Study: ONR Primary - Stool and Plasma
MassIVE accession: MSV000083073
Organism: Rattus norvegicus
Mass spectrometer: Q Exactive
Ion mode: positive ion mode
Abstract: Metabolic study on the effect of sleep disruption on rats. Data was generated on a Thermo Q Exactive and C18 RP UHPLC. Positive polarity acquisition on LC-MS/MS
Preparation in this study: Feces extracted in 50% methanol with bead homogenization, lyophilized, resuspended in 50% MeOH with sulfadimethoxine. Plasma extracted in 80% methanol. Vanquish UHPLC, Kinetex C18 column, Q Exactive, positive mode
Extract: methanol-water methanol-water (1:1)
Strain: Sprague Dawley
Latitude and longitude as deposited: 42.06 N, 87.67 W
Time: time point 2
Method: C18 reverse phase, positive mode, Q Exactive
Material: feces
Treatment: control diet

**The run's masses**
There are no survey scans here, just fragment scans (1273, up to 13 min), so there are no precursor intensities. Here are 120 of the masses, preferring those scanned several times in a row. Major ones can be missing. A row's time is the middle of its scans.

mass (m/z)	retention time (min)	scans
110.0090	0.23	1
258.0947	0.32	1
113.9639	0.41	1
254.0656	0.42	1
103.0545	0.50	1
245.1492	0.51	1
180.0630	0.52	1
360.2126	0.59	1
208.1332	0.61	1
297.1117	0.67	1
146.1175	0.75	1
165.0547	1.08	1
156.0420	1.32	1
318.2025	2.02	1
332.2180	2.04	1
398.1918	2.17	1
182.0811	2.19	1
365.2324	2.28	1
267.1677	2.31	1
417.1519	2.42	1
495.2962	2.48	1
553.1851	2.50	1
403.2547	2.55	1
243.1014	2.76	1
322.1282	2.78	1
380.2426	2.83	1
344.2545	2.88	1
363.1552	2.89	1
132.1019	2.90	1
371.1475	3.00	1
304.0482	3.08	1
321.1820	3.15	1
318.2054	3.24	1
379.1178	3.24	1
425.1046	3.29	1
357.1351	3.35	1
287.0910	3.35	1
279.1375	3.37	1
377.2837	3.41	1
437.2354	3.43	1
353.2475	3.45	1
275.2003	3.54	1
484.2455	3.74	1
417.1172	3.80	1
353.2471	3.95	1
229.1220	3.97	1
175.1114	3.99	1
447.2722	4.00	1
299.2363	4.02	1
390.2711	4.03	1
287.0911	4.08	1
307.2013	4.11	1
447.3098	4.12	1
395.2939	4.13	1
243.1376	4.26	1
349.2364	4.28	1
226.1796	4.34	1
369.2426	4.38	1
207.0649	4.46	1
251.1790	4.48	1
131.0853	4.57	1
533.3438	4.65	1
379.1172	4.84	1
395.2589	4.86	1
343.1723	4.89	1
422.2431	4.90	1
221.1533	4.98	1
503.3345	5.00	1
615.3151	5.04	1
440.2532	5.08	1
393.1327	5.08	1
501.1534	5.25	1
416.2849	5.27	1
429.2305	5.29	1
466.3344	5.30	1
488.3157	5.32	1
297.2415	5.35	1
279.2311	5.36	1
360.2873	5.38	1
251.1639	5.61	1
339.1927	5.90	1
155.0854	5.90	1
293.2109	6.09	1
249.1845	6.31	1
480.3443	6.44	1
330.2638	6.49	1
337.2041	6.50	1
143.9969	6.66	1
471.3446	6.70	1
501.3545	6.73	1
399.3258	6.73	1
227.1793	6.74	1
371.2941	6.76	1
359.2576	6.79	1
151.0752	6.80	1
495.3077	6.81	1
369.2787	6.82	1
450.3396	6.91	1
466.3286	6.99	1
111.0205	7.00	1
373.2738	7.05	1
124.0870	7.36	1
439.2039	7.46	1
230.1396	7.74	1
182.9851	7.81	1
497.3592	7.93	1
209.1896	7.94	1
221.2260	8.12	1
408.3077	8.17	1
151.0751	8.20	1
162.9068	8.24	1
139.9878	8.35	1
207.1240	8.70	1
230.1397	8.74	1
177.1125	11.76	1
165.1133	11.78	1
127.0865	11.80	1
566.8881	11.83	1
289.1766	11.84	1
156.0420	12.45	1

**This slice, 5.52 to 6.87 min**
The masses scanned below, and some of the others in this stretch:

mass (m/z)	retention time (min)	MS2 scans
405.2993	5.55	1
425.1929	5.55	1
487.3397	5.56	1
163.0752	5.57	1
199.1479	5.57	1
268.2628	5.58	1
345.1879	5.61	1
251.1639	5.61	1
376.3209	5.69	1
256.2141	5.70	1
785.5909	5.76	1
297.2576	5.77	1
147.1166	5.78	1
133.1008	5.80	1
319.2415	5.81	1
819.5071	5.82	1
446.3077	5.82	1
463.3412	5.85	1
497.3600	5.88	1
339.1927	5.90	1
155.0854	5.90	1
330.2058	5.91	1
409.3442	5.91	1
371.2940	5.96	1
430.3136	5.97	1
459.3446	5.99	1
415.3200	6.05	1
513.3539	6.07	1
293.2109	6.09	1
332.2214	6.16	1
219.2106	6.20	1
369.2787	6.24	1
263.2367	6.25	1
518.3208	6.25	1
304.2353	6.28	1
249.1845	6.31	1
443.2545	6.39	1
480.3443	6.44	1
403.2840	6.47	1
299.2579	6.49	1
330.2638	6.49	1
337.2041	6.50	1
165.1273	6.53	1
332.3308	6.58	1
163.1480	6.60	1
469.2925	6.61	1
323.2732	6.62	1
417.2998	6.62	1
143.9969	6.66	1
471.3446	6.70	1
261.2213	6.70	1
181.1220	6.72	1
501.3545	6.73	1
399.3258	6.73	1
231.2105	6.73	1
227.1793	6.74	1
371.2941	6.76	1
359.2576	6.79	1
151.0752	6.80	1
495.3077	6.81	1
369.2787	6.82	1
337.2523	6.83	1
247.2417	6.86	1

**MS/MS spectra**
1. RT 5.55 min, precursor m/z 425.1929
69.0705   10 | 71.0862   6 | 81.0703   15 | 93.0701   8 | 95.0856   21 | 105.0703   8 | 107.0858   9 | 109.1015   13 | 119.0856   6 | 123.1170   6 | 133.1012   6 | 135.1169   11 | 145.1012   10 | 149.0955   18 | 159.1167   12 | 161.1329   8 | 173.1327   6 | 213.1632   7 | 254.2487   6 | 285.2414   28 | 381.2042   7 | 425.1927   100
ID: Neutral losses: CO2 to 381.2042. Small ions: 159.1167 C12H15+, 135.1169 C10H15+, 109.1015 C8H13+, 95.0856 C7H11+, 81.0703 C6H9+. No formula scored well. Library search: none.

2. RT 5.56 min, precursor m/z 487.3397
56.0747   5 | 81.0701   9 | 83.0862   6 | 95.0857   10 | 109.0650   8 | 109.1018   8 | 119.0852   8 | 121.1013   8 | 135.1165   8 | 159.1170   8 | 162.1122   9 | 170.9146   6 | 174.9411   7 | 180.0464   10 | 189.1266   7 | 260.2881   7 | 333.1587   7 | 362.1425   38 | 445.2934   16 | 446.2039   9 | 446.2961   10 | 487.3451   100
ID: Neutral losses: C3H6 to 445.2934. Small ions: 162.1122 C7H16NO3+, 109.1018 C8H13+, 109.0650 C7H9O+, 95.0857 C7H11+, 81.0701 C6H9+. No formula scored well. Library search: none.

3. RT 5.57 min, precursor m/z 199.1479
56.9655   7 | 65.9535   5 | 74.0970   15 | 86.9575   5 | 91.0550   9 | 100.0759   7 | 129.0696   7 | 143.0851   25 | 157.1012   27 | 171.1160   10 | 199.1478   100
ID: Neutral losses: C2H4 to 171.1160, C3H6 to 157.1012, C4H8 to 143.0851. The ion is C15H19+. This scan alone may not settle the call.

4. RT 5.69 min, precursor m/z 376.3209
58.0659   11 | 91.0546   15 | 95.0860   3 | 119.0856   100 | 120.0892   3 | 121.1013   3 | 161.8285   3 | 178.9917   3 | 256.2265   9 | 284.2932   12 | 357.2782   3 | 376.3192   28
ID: C24H42NO2+; most likely C24H42NO2 as [M]+. No structure assigned.
Candidates for C24H42NO2 [M]+, with the chance of each:
  CCc1ccc(C[N+](C)(C)CCCCCCCCCCCCC(=O)O)cc1 (in silico), p=13%
  other, p=87%

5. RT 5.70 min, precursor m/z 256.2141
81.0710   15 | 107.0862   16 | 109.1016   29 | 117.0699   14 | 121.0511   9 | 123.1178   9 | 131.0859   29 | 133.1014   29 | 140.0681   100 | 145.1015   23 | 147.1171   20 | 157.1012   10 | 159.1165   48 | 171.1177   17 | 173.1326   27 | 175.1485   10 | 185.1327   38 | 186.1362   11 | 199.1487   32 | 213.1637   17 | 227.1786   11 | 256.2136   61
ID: Ion formula probably C19H27+. The selected precursor is its M+1 isotope peak.

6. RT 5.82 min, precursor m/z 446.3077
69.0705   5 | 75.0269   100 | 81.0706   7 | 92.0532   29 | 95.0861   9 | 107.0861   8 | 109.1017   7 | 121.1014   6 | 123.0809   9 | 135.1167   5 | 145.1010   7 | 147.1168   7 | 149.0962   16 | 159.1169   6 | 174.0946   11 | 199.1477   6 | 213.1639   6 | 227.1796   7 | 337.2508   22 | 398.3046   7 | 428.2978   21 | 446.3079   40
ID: Neutral losses: H2O to 428.2978. Ion formula probably C27H44NO2S+.
Candidates, with the chance of each:
  CSCCNC(=O)CCC(C)C1CCC2C3C(O)C(O)C4CC(O)CCC4(C)C3CCC12C as [M+H-2H2O]+, p=17%
  CSCCNC(=O)CCC(C)C1CCC2C3C(O)CC4CC(=O)CCC4(C)C3CCC12C as [M+H-H2O]+ (in silico), p=6%
  other, p=77%

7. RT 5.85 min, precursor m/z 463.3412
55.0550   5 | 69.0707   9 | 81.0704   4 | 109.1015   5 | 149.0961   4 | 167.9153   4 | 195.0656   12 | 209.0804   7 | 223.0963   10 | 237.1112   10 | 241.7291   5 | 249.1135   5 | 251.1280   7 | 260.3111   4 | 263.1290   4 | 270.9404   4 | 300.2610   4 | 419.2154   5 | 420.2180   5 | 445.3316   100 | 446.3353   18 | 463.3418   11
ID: Neutral losses: H2O to 445.3316. Ion formula probably C28H47O5+.

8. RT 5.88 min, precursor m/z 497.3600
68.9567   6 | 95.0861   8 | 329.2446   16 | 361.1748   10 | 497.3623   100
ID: Ion formula probably C30H50NaO4+.

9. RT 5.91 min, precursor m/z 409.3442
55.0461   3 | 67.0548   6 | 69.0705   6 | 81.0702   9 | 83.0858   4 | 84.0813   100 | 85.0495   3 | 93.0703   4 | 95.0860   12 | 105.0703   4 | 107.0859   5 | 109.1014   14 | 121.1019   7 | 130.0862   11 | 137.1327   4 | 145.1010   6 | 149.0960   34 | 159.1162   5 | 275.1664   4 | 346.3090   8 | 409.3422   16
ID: Tentatively the lipid FA 18:2 amide of lysine (C24H44N2O3, [M+H]+).

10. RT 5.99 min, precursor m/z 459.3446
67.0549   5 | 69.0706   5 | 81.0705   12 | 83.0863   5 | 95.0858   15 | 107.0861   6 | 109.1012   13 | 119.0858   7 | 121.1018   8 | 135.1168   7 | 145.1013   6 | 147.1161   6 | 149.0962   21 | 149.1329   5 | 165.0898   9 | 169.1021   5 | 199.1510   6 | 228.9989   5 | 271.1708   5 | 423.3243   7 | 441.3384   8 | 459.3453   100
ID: Neutral losses: 2 H2O to 423.3243. Ion formula probably C29H47O4+.

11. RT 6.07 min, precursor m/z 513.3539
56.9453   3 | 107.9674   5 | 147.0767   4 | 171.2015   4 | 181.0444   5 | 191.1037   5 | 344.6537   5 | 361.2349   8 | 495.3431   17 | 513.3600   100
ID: Neutral losses: H2O to 495.3431. Small ions: 147.0767 C5H11N2O3+. Formula candidates: C28H45N6O3+ 0.19. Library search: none.

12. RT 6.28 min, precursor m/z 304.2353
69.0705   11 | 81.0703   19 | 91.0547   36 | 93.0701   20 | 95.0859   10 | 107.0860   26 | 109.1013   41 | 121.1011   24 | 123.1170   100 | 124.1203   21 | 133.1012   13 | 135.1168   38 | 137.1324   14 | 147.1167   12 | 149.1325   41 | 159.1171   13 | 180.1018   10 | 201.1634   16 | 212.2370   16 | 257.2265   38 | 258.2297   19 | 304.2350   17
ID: Neutral losses: CH2O2 to 258.2297. Small ions: 149.1325 C11H17+, 135.1168 C10H15+, 123.1170 C9H15+, 109.1013 C8H13+, 91.0547 C7H7+. Commonly read as 91.0547 (benzyl or tropylium), though other structures fit. No formula scored well. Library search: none.

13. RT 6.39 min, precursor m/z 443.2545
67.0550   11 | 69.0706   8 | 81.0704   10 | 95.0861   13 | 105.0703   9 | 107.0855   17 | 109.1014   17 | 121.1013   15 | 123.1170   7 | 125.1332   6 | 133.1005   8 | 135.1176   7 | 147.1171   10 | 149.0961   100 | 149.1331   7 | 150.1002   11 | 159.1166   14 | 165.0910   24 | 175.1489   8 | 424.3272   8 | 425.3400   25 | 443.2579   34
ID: Small ions: 159.1166 C12H15+, 149.0961 C10H13O+, 121.1013 C9H13+, 109.1014 C8H13+, 107.0855 C8H11+. Formula candidates: C25H35N2O5+ 0.13. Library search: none.

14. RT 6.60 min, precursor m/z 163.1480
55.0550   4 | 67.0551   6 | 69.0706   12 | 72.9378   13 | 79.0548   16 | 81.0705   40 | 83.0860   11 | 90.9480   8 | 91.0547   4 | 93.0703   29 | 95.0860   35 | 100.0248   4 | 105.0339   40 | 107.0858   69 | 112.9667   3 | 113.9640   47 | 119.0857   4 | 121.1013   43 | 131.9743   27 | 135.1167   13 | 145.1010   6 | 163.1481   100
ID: The ion is C12H19+.

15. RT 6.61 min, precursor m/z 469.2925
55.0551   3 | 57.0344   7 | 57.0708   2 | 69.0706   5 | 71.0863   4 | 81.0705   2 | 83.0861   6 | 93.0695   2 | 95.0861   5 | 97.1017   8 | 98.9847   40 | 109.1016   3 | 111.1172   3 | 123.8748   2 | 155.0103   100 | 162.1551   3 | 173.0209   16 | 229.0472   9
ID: [M+H]+ of LPG O-16:1, C22H45O8P.

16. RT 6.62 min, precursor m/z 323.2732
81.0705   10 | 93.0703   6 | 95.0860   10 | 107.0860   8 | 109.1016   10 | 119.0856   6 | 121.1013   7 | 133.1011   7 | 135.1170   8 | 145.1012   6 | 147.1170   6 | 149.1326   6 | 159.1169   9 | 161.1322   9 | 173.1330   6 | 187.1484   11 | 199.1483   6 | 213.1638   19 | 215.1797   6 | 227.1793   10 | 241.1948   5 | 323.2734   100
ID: The ion is C24H35+.

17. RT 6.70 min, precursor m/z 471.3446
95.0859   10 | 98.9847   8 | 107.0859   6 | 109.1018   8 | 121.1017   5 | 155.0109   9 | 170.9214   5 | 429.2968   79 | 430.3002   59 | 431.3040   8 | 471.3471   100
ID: Small ions: 121.1017 C9H13+, 109.1018 C8H13+, 107.0859 C8H11+, 95.0859 C7H11+. No formula scored well. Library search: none.

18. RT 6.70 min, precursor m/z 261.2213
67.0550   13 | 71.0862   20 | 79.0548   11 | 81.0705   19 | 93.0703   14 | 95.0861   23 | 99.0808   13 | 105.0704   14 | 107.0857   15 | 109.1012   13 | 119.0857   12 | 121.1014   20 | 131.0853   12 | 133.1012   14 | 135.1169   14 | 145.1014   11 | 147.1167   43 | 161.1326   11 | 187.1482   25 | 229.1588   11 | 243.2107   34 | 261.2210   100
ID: The ion is C18H29O+. Likely class: Fatty Acyls.

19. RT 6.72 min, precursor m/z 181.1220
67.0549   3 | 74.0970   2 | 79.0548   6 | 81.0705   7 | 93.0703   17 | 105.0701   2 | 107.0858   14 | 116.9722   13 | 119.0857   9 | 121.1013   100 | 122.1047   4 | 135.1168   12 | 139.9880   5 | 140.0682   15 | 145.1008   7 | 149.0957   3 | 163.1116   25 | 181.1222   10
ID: C11H17O2+; most likely C11H16O2 as [M+H]+. No structure assigned.

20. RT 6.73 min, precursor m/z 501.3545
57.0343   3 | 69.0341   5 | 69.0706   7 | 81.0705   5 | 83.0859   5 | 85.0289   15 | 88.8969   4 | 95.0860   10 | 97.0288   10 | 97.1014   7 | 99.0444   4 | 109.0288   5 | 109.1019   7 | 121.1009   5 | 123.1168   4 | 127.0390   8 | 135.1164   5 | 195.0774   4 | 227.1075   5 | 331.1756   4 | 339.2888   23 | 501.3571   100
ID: Small ions: 127.0390 C6H7O3+, 97.1014 C7H13+, 97.0288 C5H5O2+, 95.0860 C7H11+, 85.0289 C4H5O2+. Formula candidates: C29H50NaO5+ 0.09. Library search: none.

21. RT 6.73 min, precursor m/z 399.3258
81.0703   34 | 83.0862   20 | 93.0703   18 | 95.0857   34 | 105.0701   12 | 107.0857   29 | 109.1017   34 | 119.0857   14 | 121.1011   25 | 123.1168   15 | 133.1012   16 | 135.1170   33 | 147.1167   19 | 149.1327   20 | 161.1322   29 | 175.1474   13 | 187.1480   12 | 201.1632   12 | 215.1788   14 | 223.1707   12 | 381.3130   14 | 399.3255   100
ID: C27H43O2+; most likely C27H46O4 as [M+H-2H2O]+. No structure assigned. Likely class: Steroids and steroid derivatives.
Candidates, with the chance of each:
  3beta,7beta-Dihydroxy-5beta-cholestan-26-oic acid, CC(CCCC(C)C1CCC2C3C(O)CC4CC(O)CCC4(C)C3CCC12C)C(=O)O as [M+H-2H2O]+, p=21%
  3-hydroxy-5-cholestenoic acid, CC(CCCC(C)C1CCC2C3CC=C4CC(O)CCC4(C)C3CCC12C)C(=O)O as [M+H-H2O]+, p=20%
  other, p=59%

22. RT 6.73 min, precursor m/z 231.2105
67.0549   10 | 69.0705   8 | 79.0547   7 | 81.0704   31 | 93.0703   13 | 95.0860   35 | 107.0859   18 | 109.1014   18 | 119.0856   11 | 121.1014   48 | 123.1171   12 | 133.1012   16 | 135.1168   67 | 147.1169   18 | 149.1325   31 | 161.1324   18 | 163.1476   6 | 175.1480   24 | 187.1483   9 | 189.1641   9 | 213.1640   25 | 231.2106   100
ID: The ion is C17H27+.
Candidates for C17H28O [M+H-H2O]+, with the chance of each:
  OC1(C2CCC3CCCCC3C2)C2CCCCC21, p=11%
  8-(cyclohepten-1-yl)spiro[4.5]decan-8-ol, OC1(C2=CCCCCC2)CCC2(CCCC2)CC1, p=5%
  di(cycloocten-1-yl)methanol, OC(C1=CCCCCCC1)C1=CCCCCCC1, p=4%
  other, p=80%

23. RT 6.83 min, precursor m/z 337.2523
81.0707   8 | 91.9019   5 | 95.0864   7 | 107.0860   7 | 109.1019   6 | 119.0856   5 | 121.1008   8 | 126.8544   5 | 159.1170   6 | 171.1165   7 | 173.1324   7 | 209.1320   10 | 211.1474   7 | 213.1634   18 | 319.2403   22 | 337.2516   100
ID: Ion formula probably C24H33O+. Possibly formed in the source.

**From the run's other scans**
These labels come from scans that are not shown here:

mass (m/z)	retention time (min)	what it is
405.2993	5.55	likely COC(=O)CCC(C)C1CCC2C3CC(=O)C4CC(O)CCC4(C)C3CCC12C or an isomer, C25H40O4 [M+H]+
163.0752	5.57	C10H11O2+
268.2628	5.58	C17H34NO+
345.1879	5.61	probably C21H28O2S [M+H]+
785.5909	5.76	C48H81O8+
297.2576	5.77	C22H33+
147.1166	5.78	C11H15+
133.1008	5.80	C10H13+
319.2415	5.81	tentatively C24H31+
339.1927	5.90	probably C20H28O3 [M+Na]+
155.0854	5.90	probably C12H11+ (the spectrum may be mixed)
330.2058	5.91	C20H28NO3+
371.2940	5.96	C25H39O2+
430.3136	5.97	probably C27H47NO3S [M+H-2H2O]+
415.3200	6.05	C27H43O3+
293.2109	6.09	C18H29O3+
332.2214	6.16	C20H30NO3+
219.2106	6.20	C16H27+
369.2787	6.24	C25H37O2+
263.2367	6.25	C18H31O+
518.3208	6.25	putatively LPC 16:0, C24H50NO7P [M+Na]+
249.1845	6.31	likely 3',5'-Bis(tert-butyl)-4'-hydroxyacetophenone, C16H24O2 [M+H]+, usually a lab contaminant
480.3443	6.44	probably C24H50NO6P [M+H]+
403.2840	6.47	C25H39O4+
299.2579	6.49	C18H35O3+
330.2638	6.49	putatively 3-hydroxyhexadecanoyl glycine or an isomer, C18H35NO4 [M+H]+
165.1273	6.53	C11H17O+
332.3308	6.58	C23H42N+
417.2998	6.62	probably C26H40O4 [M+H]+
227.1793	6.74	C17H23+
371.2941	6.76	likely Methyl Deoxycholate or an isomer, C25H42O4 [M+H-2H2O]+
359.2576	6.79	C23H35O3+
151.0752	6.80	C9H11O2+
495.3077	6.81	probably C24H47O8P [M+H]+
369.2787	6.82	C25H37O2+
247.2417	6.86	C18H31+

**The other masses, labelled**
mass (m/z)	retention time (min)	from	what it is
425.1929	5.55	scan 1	unknown
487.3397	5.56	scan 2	unknown
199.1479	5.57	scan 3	probably C15H19+
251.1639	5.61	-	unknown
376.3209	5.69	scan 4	probably C24H42NO2 [M]+
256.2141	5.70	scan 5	perhaps an isotope peak of C19H27+
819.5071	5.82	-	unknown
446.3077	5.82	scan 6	tentatively C27H44NO2S+
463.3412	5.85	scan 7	tentatively C28H47O5+
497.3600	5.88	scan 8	tentatively C30H50NaO4+
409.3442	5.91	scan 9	tentatively FA 18:2 amide of lysine, C24H44N2O3 [M+H]+
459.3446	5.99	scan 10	tentatively C29H47O4+
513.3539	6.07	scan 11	unknown
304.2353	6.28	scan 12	unknown
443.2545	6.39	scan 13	unknown
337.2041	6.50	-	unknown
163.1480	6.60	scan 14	C12H19+
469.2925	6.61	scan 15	LPG O-16:1, C22H45O8P [M+H]+
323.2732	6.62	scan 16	C24H35+
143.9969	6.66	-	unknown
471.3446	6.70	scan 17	unknown
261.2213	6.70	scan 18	C18H29O+
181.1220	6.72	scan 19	probably C11H16O2 [M+H]+
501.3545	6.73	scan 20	unknown
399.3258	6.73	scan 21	probably C27H46O4 [M+H-2H2O]+
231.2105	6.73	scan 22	C17H27+
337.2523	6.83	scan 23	tentatively C24H33O+